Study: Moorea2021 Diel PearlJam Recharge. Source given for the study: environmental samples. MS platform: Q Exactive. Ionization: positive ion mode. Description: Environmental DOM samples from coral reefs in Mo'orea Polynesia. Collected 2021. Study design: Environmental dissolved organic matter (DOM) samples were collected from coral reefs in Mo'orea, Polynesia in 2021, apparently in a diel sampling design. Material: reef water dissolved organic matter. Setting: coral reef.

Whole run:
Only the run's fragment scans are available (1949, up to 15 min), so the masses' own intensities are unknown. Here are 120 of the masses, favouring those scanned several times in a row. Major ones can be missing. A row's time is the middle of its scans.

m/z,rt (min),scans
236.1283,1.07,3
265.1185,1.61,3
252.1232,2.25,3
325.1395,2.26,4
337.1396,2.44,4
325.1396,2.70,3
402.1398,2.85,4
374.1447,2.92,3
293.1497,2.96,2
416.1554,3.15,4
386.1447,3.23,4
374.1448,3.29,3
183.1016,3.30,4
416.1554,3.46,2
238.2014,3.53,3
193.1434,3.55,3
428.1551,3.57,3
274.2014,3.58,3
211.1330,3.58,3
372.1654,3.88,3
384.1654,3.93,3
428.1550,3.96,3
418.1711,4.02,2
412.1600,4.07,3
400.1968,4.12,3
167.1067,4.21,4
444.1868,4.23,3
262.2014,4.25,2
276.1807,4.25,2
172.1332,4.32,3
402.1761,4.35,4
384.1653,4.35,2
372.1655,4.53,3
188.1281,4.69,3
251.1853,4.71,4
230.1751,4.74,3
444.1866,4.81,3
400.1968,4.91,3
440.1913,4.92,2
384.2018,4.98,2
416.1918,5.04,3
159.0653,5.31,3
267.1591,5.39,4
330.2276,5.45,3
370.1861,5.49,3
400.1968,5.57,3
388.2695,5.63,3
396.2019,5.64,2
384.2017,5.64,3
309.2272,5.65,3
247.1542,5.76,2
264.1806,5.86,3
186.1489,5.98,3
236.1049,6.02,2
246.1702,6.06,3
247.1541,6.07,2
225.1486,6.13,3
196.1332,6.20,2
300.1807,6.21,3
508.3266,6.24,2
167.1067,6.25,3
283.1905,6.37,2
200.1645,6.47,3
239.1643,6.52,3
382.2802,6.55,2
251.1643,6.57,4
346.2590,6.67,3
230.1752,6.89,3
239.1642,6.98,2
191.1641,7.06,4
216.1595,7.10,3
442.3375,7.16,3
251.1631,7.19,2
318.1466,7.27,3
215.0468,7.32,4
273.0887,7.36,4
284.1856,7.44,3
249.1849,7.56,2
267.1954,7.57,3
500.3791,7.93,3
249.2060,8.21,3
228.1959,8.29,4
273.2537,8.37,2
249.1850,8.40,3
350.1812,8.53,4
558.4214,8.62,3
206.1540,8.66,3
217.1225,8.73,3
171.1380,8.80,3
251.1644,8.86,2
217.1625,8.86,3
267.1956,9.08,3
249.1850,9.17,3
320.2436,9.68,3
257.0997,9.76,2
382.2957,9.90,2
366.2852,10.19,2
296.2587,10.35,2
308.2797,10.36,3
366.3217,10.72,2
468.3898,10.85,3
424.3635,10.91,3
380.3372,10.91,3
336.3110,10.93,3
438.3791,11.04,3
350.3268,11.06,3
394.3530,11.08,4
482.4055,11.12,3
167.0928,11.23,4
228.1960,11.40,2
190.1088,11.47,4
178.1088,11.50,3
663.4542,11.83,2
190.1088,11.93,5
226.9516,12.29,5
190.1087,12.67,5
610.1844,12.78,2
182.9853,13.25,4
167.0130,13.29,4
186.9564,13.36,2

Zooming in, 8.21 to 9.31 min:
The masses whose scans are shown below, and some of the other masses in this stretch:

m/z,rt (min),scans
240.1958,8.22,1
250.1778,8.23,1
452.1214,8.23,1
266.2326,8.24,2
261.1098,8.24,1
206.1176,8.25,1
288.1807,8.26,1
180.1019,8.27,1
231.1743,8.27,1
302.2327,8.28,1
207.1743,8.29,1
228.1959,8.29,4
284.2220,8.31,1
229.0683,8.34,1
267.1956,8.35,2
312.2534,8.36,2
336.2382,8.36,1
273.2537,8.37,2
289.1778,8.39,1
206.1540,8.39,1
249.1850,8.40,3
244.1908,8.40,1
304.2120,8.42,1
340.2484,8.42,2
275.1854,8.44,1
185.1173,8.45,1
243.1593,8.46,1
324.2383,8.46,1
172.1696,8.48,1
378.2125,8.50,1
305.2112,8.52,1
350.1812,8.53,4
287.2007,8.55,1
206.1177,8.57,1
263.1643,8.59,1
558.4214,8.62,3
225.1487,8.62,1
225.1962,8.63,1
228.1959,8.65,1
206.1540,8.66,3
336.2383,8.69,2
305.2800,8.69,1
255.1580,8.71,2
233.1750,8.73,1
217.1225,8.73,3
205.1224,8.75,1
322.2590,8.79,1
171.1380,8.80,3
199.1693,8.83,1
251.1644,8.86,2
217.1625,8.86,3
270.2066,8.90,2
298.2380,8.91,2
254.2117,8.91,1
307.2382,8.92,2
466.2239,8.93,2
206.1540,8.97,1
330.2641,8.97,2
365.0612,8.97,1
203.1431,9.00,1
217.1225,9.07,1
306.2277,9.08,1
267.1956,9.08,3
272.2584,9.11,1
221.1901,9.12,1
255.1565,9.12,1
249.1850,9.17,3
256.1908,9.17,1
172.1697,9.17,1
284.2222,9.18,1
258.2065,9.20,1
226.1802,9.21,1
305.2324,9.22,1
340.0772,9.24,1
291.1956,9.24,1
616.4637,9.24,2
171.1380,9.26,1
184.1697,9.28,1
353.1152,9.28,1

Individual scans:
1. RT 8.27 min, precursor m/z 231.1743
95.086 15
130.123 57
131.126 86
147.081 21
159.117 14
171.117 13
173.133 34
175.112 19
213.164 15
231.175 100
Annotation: The ion is C16H23O+. Confidence 1.00.
Annotated peaks:
  m/z 231.175 C16H23O+ precursor
  m/z 213.164 C16H21+ (H2O lost)
  m/z 175.112 C12H15O+ (C4H8 lost)
  m/z 173.133 C13H17+ (C3H6O lost)
  m/z 171.117 C13H15+ (C3H8O lost)
  m/z 159.117 C12H15+ (C4H8O lost)
  m/z 147.081 C10H11O+ (C6H12 lost)
  m/z 95.086 C7H11+ (C9H12O lost)

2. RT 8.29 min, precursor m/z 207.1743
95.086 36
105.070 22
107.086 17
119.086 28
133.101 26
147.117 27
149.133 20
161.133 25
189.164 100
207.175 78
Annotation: The ion is C14H23O+. Confidence 1.00.
Annotated peaks:
  m/z 207.175 C14H23O+ precursor
  m/z 189.164 C14H21+ (H2O lost)
  m/z 161.133 C12H17+ (C2H6O lost)
  m/z 149.133 C11H17+ (C3H6O lost)
  m/z 147.117 C11H15+ (C3H8O lost)
  m/z 133.101 C10H13+ (C4H10O lost)
  m/z 119.086 C9H11+ (C5H12O lost)
  m/z 107.086 C8H11+ (C6H12O lost)
  m/z 105.070 C8H9+ (C6H14O lost)
  m/z 95.086 C7H11+ (C7H12O lost)

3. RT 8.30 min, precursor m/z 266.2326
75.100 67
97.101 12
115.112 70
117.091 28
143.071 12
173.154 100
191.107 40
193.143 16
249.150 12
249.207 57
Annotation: Ion C13H32NO4+, likely [M+NH4]+ of C13H28O4; structure open. Confidence 0.97.
Annotated peaks:
  m/z 249.207 C13H29O4+ (NH3 lost)
  m/z 173.154 C10H21O2+
  m/z 117.091 C6H13O2+
  m/z 115.112 C7H15O+
  m/z 97.101 C7H13+

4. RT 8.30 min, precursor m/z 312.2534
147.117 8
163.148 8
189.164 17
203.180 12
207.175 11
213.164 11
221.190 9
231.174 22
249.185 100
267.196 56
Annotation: Ion C18H34NO3+, likely [M+NH4]+ of C18H30O3; structure open. Confidence 0.88.
Annotated peaks:
  m/z 267.196 C16H27O3+ (C2H7N lost)
  m/z 249.185 C16H25O2+
  m/z 231.174 C16H23O+
  m/z 221.190 C15H25O+ (C3H9NO2 lost)
  m/z 213.164 C16H21+
  m/z 207.175 C14H23O+ (C4H11NO2 lost)
  m/z 203.180 C15H23+
  m/z 163.148 C12H19+ (C6H15NO3 lost)
  m/z 147.117 C11H15+

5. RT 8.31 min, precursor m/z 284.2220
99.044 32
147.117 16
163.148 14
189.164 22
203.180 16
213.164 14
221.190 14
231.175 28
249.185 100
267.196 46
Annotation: The ion is C16H30NO3+. Confidence 1.00.
Annotated peaks:
  m/z 267.196 C16H27O3+ (NH3 lost)
  m/z 249.185 C16H25O2+ (H2O + NH3 lost)
  m/z 231.175 C16H23O+ (2 H2O + NH3 lost)
  m/z 221.190 C15H25O+ (CH5NO2 lost)
  m/z 213.164 C16H21+
  m/z 203.180 C15H23+
  m/z 189.164 C14H21+
  m/z 163.148 C12H19+ (C4H11NO3 lost)
  m/z 147.117 C11H15+
  m/z 99.044 C5H7O2+ (C11H23NO lost)

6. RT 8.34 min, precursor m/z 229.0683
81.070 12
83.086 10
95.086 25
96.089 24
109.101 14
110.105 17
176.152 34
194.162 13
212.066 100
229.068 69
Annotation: Best ion formula, uncertain: C14H13OS+.

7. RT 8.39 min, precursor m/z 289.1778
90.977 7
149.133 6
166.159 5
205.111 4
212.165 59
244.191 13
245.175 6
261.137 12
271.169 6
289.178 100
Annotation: The ion is C16H26NaO3+. Another ion of the same compound would help confirm this.

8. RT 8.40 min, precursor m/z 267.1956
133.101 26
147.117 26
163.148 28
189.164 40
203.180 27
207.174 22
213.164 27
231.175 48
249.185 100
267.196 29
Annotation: Level 3: related to the [M+H-H2O]+ ion of 12,15-dihydroxy-7-methyl-8-oxabicyclo[11.3.0]hexadeca-2,10-dien-9-one, CC1CCCC=CC2CC(O)CC2C(O)C=CC(=O)O1, with +H4 (+4.0313 Da). That gives C16H27O3+. Treat the relationship as a lead only.
Annotated peaks:
  m/z 267.196 C16H27O3+ precursor
  m/z 249.185 C16H25O2+ (H2O lost)
  m/z 231.175 C16H23O+ (2 H2O lost)
  m/z 213.164 C16H21+ (3 H2O lost)
  m/z 207.174 C14H23O+ (C2H4O2 lost)
  m/z 203.180 C15H23+ (CH2O2 + H2O lost)
  m/z 189.164 C14H21+ (C2H6O3 lost)
  m/z 163.148 C12H19+ (C4H8O3 lost)
  m/z 147.117 C11H15+ (C5H12O3 lost)
  m/z 133.101 C10H13+ (C6H14O3 lost)

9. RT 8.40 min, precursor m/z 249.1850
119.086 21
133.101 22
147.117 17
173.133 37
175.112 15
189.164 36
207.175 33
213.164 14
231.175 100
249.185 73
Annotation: The ion is C16H25O2+. Confidence 1.00.
Annotated peaks:
  m/z 249.185 C16H25O2+ precursor
  m/z 231.175 C16H23O+ (H2O lost)
  m/z 213.164 C16H21+ (2 H2O lost)
  m/z 207.175 C14H23O+ (C2H2O lost)
  m/z 189.164 C14H21+ (C2H4O2 lost)
  m/z 175.112 C12H15O+ (C4H10O lost)
  m/z 173.133 C13H17+ (C3H8O2 lost)
  m/z 147.117 C11H15+ (C5H10O2 lost)
  m/z 133.101 C10H13+ (C6H12O2 lost)
  m/z 119.086 C9H11+ (C7H14O2 lost)

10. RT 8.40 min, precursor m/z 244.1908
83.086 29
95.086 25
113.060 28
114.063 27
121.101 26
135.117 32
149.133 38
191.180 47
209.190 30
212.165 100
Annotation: The ion is C13H26NO3+. Confidence 1.00.
Annotated peaks:
  m/z 212.165 C12H22NO2+ (CH4O lost)
  m/z 149.133 C11H17+
  m/z 135.117 C10H15+
  m/z 121.101 C9H13+
  m/z 113.060 C6H9O2+ (C7H17NO lost)
  m/z 95.086 C7H11+ (C6H15NO3 lost)
  m/z 83.086 C6H11+ (C7H15NO3 lost)

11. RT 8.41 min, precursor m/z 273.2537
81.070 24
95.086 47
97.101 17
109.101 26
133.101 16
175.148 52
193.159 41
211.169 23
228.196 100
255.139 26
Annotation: Formula candidates: C15H33N2O2+ 0.13. Losses from the precursor: C2H7N to 228.196. By mass alone: 109.101 C8H13+, 97.101 C7H13+, 95.086 C7H11+, 81.070 C6H9+.

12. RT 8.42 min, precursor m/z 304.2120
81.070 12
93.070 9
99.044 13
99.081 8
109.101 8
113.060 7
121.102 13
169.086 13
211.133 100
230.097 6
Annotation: Ion C15H30NO5+, likely [M+NH4]+ of C15H26O5; structure open. Confidence 0.97.
Annotated peaks:
  m/z 211.133 C12H19O3+
  m/z 121.102 C9H13+
  m/z 113.060 C6H9O2+ (C9H21NO3 lost)
  m/z 109.101 C8H13+ (C7H17NO5 lost)
  m/z 99.081 C6H11O+
  m/z 99.044 C5H7O2+
  m/z 93.070 C7H9+
  m/z 81.070 C6H9+

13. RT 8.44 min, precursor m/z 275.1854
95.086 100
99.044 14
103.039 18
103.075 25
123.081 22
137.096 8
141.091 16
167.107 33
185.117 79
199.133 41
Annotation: The ion is C14H27O5+. Confidence 0.99.
Annotated peaks:
  m/z 199.133 C11H19O3+ (C3H8O2 lost)
  m/z 185.117 C10H17O3+ (C4H10O2 lost)
  m/z 141.091 C8H13O2+ (C6H14O3 lost)
  m/z 137.096 C9H13O+
  m/z 123.081 C8H11O+
  m/z 103.075 C5H11O2+ (C9H16O3 lost)
  m/z 103.039 C4H7O3+ (C10H20O2 lost)
  m/z 99.044 C5H7O2+ (C9H20O3 lost)
  m/z 95.086 C7H11+ (C7H16O5 lost)

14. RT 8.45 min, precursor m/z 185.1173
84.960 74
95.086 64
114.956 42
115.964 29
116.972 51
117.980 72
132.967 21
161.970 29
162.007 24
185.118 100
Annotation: Best ion formula, uncertain: C10H17O3+. This scan alone may not settle the call. Much of the strong signal is not assigned to this ion.

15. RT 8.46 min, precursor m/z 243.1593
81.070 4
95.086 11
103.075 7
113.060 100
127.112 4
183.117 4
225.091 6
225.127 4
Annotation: The ion is C13H23O4+. Confidence 1.00.
Annotated peaks:
  m/z 127.112 C8H15O+ (C5H8O3 lost)
  m/z 113.060 C6H9O2+ (C7H14O2 lost)
  m/z 103.075 C5H11O2+ (C8H12O2 lost)
  m/z 95.086 C7H11+ (C6H12O4 lost)

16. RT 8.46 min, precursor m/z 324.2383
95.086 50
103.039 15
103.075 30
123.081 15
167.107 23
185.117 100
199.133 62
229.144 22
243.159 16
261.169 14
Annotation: Ion C15H34NO6+, likely [M+NH4]+ of C15H30O6; structure open. Confidence 0.90.
Annotated peaks:
  m/z 261.169 C13H25O5+
  m/z 243.159 C13H23O4+
  m/z 229.144 C12H21O4+
  m/z 167.107 C10H15O2+
  m/z 123.081 C8H11O+
  m/z 103.075 C5H11O2+
  m/z 103.039 C4H7O3+
  m/z 95.086 C7H11+

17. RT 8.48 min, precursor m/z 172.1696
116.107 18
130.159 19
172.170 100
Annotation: Ion C10H22NO+, likely [M+H]+ of C10H21NO; structure open. Confidence 0.99.
Annotated peaks:
  m/z 172.170 C10H22NO+ precursor
  m/z 130.159 C8H20N+ (C2H2O lost)
  m/z 116.107 C6H14NO+ (C4H8 lost)
Possible structures for C10H21NO [M+H]+ (probability):
  N,N-Dibutylacetamide, CCCCN(CCCC)C(C)=O 0.39
  something else 0.61

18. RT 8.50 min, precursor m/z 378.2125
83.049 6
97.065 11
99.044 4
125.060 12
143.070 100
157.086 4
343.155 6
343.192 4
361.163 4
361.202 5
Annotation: Best ion formula, uncertain: C17H32NO8+. Confidence 0.86.
Annotated peaks:
  m/z 157.086 C8H13O3+
  m/z 143.070 C7H11O3+
  m/z 125.060 C7H9O2+
  m/z 99.044 C5H7O2+
  m/z 97.065 C6H9O+
  m/z 83.049 C5H7O+

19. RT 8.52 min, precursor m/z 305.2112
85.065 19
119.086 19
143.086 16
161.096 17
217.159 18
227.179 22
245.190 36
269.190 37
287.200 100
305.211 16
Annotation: The ion is C19H29O3+. Confidence 1.00.
Annotated peaks:
  m/z 305.211 C19H29O3+ precursor
  m/z 287.200 C19H27O2+ (H2O lost)
  m/z 269.190 C19H25O+ (2 H2O lost)
  m/z 245.190 C17H25O+ (C2H4O2 lost)
  m/z 227.179 C17H23+ (C2H6O3 lost)
  m/z 217.159 C15H21O+ (C4H8O2 lost)
  m/z 161.096 C11H13O+ (C8H16O2 lost)
  m/z 143.086 C11H11+ (C8H18O3 lost)
  m/z 119.086 C9H11+ (C10H18O3 lost)
  m/z 85.065 C5H9O+

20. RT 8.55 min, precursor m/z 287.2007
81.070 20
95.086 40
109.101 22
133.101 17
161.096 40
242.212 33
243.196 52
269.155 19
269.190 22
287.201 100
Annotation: The ion is C19H27O2+. Confidence 1.00.
Annotated peaks:
  m/z 287.201 C19H27O2+ precursor
  m/z 269.190 C19H25O+ (H2O lost)
  m/z 161.096 C11H13O+ (C8H14O lost)
  m/z 133.101 C10H13+ (C9H14O2 lost)
  m/z 109.101 C8H13+ (C11H14O2 lost)
  m/z 95.086 C7H11+ (C12H16O2 lost)
  m/z 81.070 C6H9+

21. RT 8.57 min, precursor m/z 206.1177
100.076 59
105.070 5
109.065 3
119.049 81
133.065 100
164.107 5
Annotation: Ion C12H16NO2+, likely [M+H]+ of C12H15NO2; structure open. Confidence 0.89.
Annotated peaks:
  m/z 164.107 C10H14NO+ (C2H2O lost)
  m/z 133.065 C9H9O+ (C3H7NO lost)
  m/z 119.049 C8H7O+ (C4H9NO lost)
  m/z 105.070 C8H9+ (C4H7NO2 lost)
  m/z 100.076 C5H10NO+ (C7H6O lost)

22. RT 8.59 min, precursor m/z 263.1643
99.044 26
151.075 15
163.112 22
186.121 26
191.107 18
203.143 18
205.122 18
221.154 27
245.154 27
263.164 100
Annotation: The ion is C16H23O3+. Confidence 1.00.
Annotated peaks:
  m/z 263.164 C16H23O3+ precursor
  m/z 245.154 C16H21O2+ (H2O lost)
  m/z 221.154 C14H21O2+ (C2H2O lost)
  m/z 205.122 C13H17O2+ (C3H6O lost)
  m/z 203.143 C14H19O+ (C2H4O2 lost)
  m/z 191.107 C12H15O2+ (C4H8O lost)
  m/z 163.112 C11H15O+ (C5H8O2 lost)
  m/z 151.075 C9H11O2+ (C7H12O lost)
  m/z 99.044 C5H7O2+ (C11H16O lost)

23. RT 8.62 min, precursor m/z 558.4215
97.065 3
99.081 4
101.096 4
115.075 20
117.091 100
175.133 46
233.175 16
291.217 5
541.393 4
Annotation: Tentatively PPG (9), CC(O)COC(C)COC(C)COC(C)COC(C)COC(C)COC(C)COC(C)COC(C)CO (C27H56O10, [M+NH4]+). Confidence 0.67.
Annotated peaks:
  m/z 291.217 C15H31O5+
  m/z 233.175 C12H25O4+
  m/z 175.133 C9H19O3+
  m/z 117.091 C6H13O2+
  m/z 115.075 C6H11O2+
  m/z 101.096 C6H13O+
  m/z 99.081 C6H11O+
Possible structures for C27H56O10 [M+NH4]+ (probability):
  PPG (9), CC(O)COC(C)COC(C)COC(C)COC(C)COC(C)COC(C)COC(C)COC(C)CO 0.67
  something else 0.33

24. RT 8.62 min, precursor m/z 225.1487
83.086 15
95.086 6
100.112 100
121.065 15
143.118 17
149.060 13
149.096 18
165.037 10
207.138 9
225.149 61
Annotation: The ion is C13H21O3+. This scan alone may not settle the call.

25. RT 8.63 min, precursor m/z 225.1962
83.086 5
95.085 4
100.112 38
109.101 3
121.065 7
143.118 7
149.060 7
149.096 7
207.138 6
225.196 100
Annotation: [M+H]+ of C13H24N2O; a weak lead is Dicyclohexylurea, O=C(NC1CCCCC1)NC1CCCCC1 or something close to it. Confidence 0.66.
Annotated peaks:
  m/z 225.196 C13H25N2O+ precursor
  m/z 143.118 C7H15N2O+ (C6H10 lost)
  m/z 121.065 C8H9O+
  m/z 109.101 C8H13+ (C5H12N2O lost)
  m/z 100.112 C6H14N+ (C7H11NO lost)
  m/z 95.085 C7H11+ (C6H14N2O lost)
  m/z 83.086 C6H11+ (C7H14N2O lost)
Possible structures for C13H24N2O [M+H]+ (probability):
  Dicyclohexylurea, O=C(NC1CCCCC1)NC1CCCCC1 0.18
  something else 0.82

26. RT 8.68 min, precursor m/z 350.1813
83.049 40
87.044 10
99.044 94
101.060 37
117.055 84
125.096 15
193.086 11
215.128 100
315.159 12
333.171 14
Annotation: Ion C15H28NO8+, likely [M+NH4]+ of C15H24O8; structure open. Confidence 0.71.
Annotated peaks:
  m/z 215.128 C11H19O4+ (C4H9NO4 lost)
  m/z 125.096 C8H13O+
  m/z 117.055 C5H9O3+
  m/z 101.060 C5H9O2+
  m/z 99.044 C5H7O2+
  m/z 87.044 C4H7O2+
  m/z 83.049 C5H7O+

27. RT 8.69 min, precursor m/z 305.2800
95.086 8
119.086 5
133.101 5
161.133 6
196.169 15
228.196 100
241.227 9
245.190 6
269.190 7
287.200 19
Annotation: Formula candidates: C16H37N2O3+ 0.12. By mass alone: 95.086 C7H11+.

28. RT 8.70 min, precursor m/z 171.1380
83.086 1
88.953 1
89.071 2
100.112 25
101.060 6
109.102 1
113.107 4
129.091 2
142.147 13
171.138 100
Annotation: Ion C10H19O2+, likely [M+H]+ of C10H18O2; structure open.

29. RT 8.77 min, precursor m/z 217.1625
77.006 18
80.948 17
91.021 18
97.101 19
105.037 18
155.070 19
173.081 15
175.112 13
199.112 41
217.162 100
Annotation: Best ion formula, uncertain: C12H25OS+. The call may need more than this one scan.

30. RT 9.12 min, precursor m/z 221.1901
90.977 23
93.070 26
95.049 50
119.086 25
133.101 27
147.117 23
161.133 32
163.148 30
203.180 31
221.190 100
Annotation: The ion is C15H25O+. Confidence 1.00.
Annotated peaks:
  m/z 221.190 C15H25O+ precursor
  m/z 203.180 C15H23+ (H2O lost)
  m/z 163.148 C12H19+ (C3H6O lost)
  m/z 161.133 C12H17+ (C3H8O lost)
  m/z 147.117 C11H15+ (C4H10O lost)
  m/z 133.101 C10H13+ (C5H12O lost)
  m/z 119.086 C9H11+ (C6H14O lost)
  m/z 95.049 C6H7O+ (C9H18 lost)
  m/z 93.070 C7H9+ (C8H16O lost)

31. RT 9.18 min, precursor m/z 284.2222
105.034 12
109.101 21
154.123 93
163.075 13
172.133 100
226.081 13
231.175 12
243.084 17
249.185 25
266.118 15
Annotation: Ion C16H30NO3+, likely [M+H]+ of C16H29NO3; structure open. Confidence 0.73.
Annotated peaks:
  m/z 249.185 C16H25O2+ (H2O + NH3 lost)
  m/z 231.175 C16H23O+ (2 H2O + NH3 lost)
  m/z 172.133 C9H18NO2+ (C7H12O lost)
  m/z 154.123 C9H16NO+ (C7H14O2 lost)
  m/z 109.101 C8H13+ (C8H17NO3 lost)
  m/z 105.034 C7H5O+

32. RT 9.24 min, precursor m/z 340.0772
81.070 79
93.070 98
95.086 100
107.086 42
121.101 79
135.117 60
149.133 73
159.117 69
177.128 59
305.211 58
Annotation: Formula candidates: C16H19ClNO3S+ 0.34. By mass alone: 135.117 C10H15+, 121.101 C9H13+, 107.086 C8H11+, 95.086 C7H11+, 93.070 C7H9+, 81.070 C6H9+.

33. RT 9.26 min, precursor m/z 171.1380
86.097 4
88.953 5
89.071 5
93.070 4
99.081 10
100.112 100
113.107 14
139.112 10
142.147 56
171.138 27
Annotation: Ion C10H19O2+, likely [M+H]+ of C10H18O2; structure open. Much of the strong signal is not assigned to this ion.

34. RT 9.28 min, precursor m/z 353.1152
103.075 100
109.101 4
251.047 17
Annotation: Ion C17H22O6P+, likely [M+H]+ of C17H21O6P; structure open. Confidence 0.74. Class: Organic phosphoric acids and derivatives.
Annotated peaks:
  m/z 251.047 C12H12O4P+ (C5H10O2 lost)
  m/z 109.101 C8H13+
  m/z 103.075 C5H11O2+
Possible structures for C17H21O6P [M+H]+ (probability):
  COCCOCCOP(=O)(Oc1ccccc1)Oc1ccccc1 (in silico) 0.18
  something else 0.82

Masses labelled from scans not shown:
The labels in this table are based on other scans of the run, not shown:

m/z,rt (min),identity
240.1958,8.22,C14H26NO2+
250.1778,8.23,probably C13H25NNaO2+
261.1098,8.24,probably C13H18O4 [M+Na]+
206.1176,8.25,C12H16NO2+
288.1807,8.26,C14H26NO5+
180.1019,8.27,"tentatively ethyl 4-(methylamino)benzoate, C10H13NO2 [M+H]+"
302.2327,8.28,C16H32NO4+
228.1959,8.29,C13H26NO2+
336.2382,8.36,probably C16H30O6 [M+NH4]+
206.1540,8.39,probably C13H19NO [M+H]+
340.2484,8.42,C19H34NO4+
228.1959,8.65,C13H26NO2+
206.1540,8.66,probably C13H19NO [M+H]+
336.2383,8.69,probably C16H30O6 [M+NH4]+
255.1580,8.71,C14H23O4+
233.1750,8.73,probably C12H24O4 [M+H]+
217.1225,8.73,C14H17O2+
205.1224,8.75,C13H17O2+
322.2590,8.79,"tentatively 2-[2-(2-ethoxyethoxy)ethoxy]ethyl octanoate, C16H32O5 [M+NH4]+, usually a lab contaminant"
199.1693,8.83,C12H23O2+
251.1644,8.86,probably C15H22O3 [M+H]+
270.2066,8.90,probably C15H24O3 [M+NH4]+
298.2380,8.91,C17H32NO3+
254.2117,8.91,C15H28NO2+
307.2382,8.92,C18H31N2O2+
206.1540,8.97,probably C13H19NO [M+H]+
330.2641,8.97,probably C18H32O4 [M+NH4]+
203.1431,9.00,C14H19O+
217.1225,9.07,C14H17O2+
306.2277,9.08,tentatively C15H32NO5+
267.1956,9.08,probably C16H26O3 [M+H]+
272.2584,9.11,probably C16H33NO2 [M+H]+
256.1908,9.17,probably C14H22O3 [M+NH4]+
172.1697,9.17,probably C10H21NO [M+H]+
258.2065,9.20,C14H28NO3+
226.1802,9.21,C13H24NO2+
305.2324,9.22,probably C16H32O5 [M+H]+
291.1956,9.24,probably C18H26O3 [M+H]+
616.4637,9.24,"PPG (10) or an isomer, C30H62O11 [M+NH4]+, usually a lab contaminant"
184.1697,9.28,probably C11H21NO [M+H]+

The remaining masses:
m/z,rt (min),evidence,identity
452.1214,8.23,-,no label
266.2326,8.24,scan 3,probably C13H28O4 [M+NH4]+
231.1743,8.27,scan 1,C16H23O+
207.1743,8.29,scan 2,C14H23O+
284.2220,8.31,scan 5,C16H30NO3+
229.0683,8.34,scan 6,tentatively C14H13OS+
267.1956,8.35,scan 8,C16H27O3+
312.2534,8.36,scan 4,probably C18H30O3 [M+NH4]+
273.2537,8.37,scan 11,no label
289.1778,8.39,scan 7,probably C16H26NaO3+
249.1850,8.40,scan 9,C16H25O2+
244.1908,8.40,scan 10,C13H26NO3+
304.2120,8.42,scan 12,probably C15H26O5 [M+NH4]+
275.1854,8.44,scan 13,C14H27O5+
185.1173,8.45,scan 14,tentatively C10H17O3+ (the spectrum may be mixed)
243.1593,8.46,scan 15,C13H23O4+
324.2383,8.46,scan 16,probably C15H30O6 [M+NH4]+
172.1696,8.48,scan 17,probably C10H21NO [M+H]+
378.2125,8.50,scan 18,tentatively C17H32NO8+
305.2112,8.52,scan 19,C19H29O3+
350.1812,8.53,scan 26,probably C15H24O8 [M+NH4]+
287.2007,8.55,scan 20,C19H27O2+
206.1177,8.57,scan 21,probably C12H15NO2 [M+H]+
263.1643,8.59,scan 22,C16H23O3+
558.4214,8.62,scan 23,"tentatively PPG (9), C27H56O10 [M+NH4]+, usually a lab contaminant"
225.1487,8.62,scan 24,probably C13H21O3+
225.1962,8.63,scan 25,"tentatively Dicyclohexylurea or an isomer, C13H24N2O [M+H]+, usually a lab contaminant"
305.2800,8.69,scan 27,no label
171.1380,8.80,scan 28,probably C10H18O2 [M+H]+
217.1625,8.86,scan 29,tentatively C12H25OS+
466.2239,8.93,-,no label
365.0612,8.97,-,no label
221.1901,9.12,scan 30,C15H25O+
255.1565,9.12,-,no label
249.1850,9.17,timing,probably [M+H-H2O]+ of the molecule that gives 267.1956 (C16H26O3)
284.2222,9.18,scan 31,probably C16H29NO3 [M+H]+
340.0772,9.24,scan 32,no label
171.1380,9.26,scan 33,probably C10H18O2 [M+H]+ (the spectrum may be mixed)
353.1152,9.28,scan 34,probably C17H21O6P [M+H]+

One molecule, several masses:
- At 9.08 min, 2 masses probably come from one molecule, C16H26O3: 267.1956 [M+H]+ and 249.1850 [M+H-H2O]+.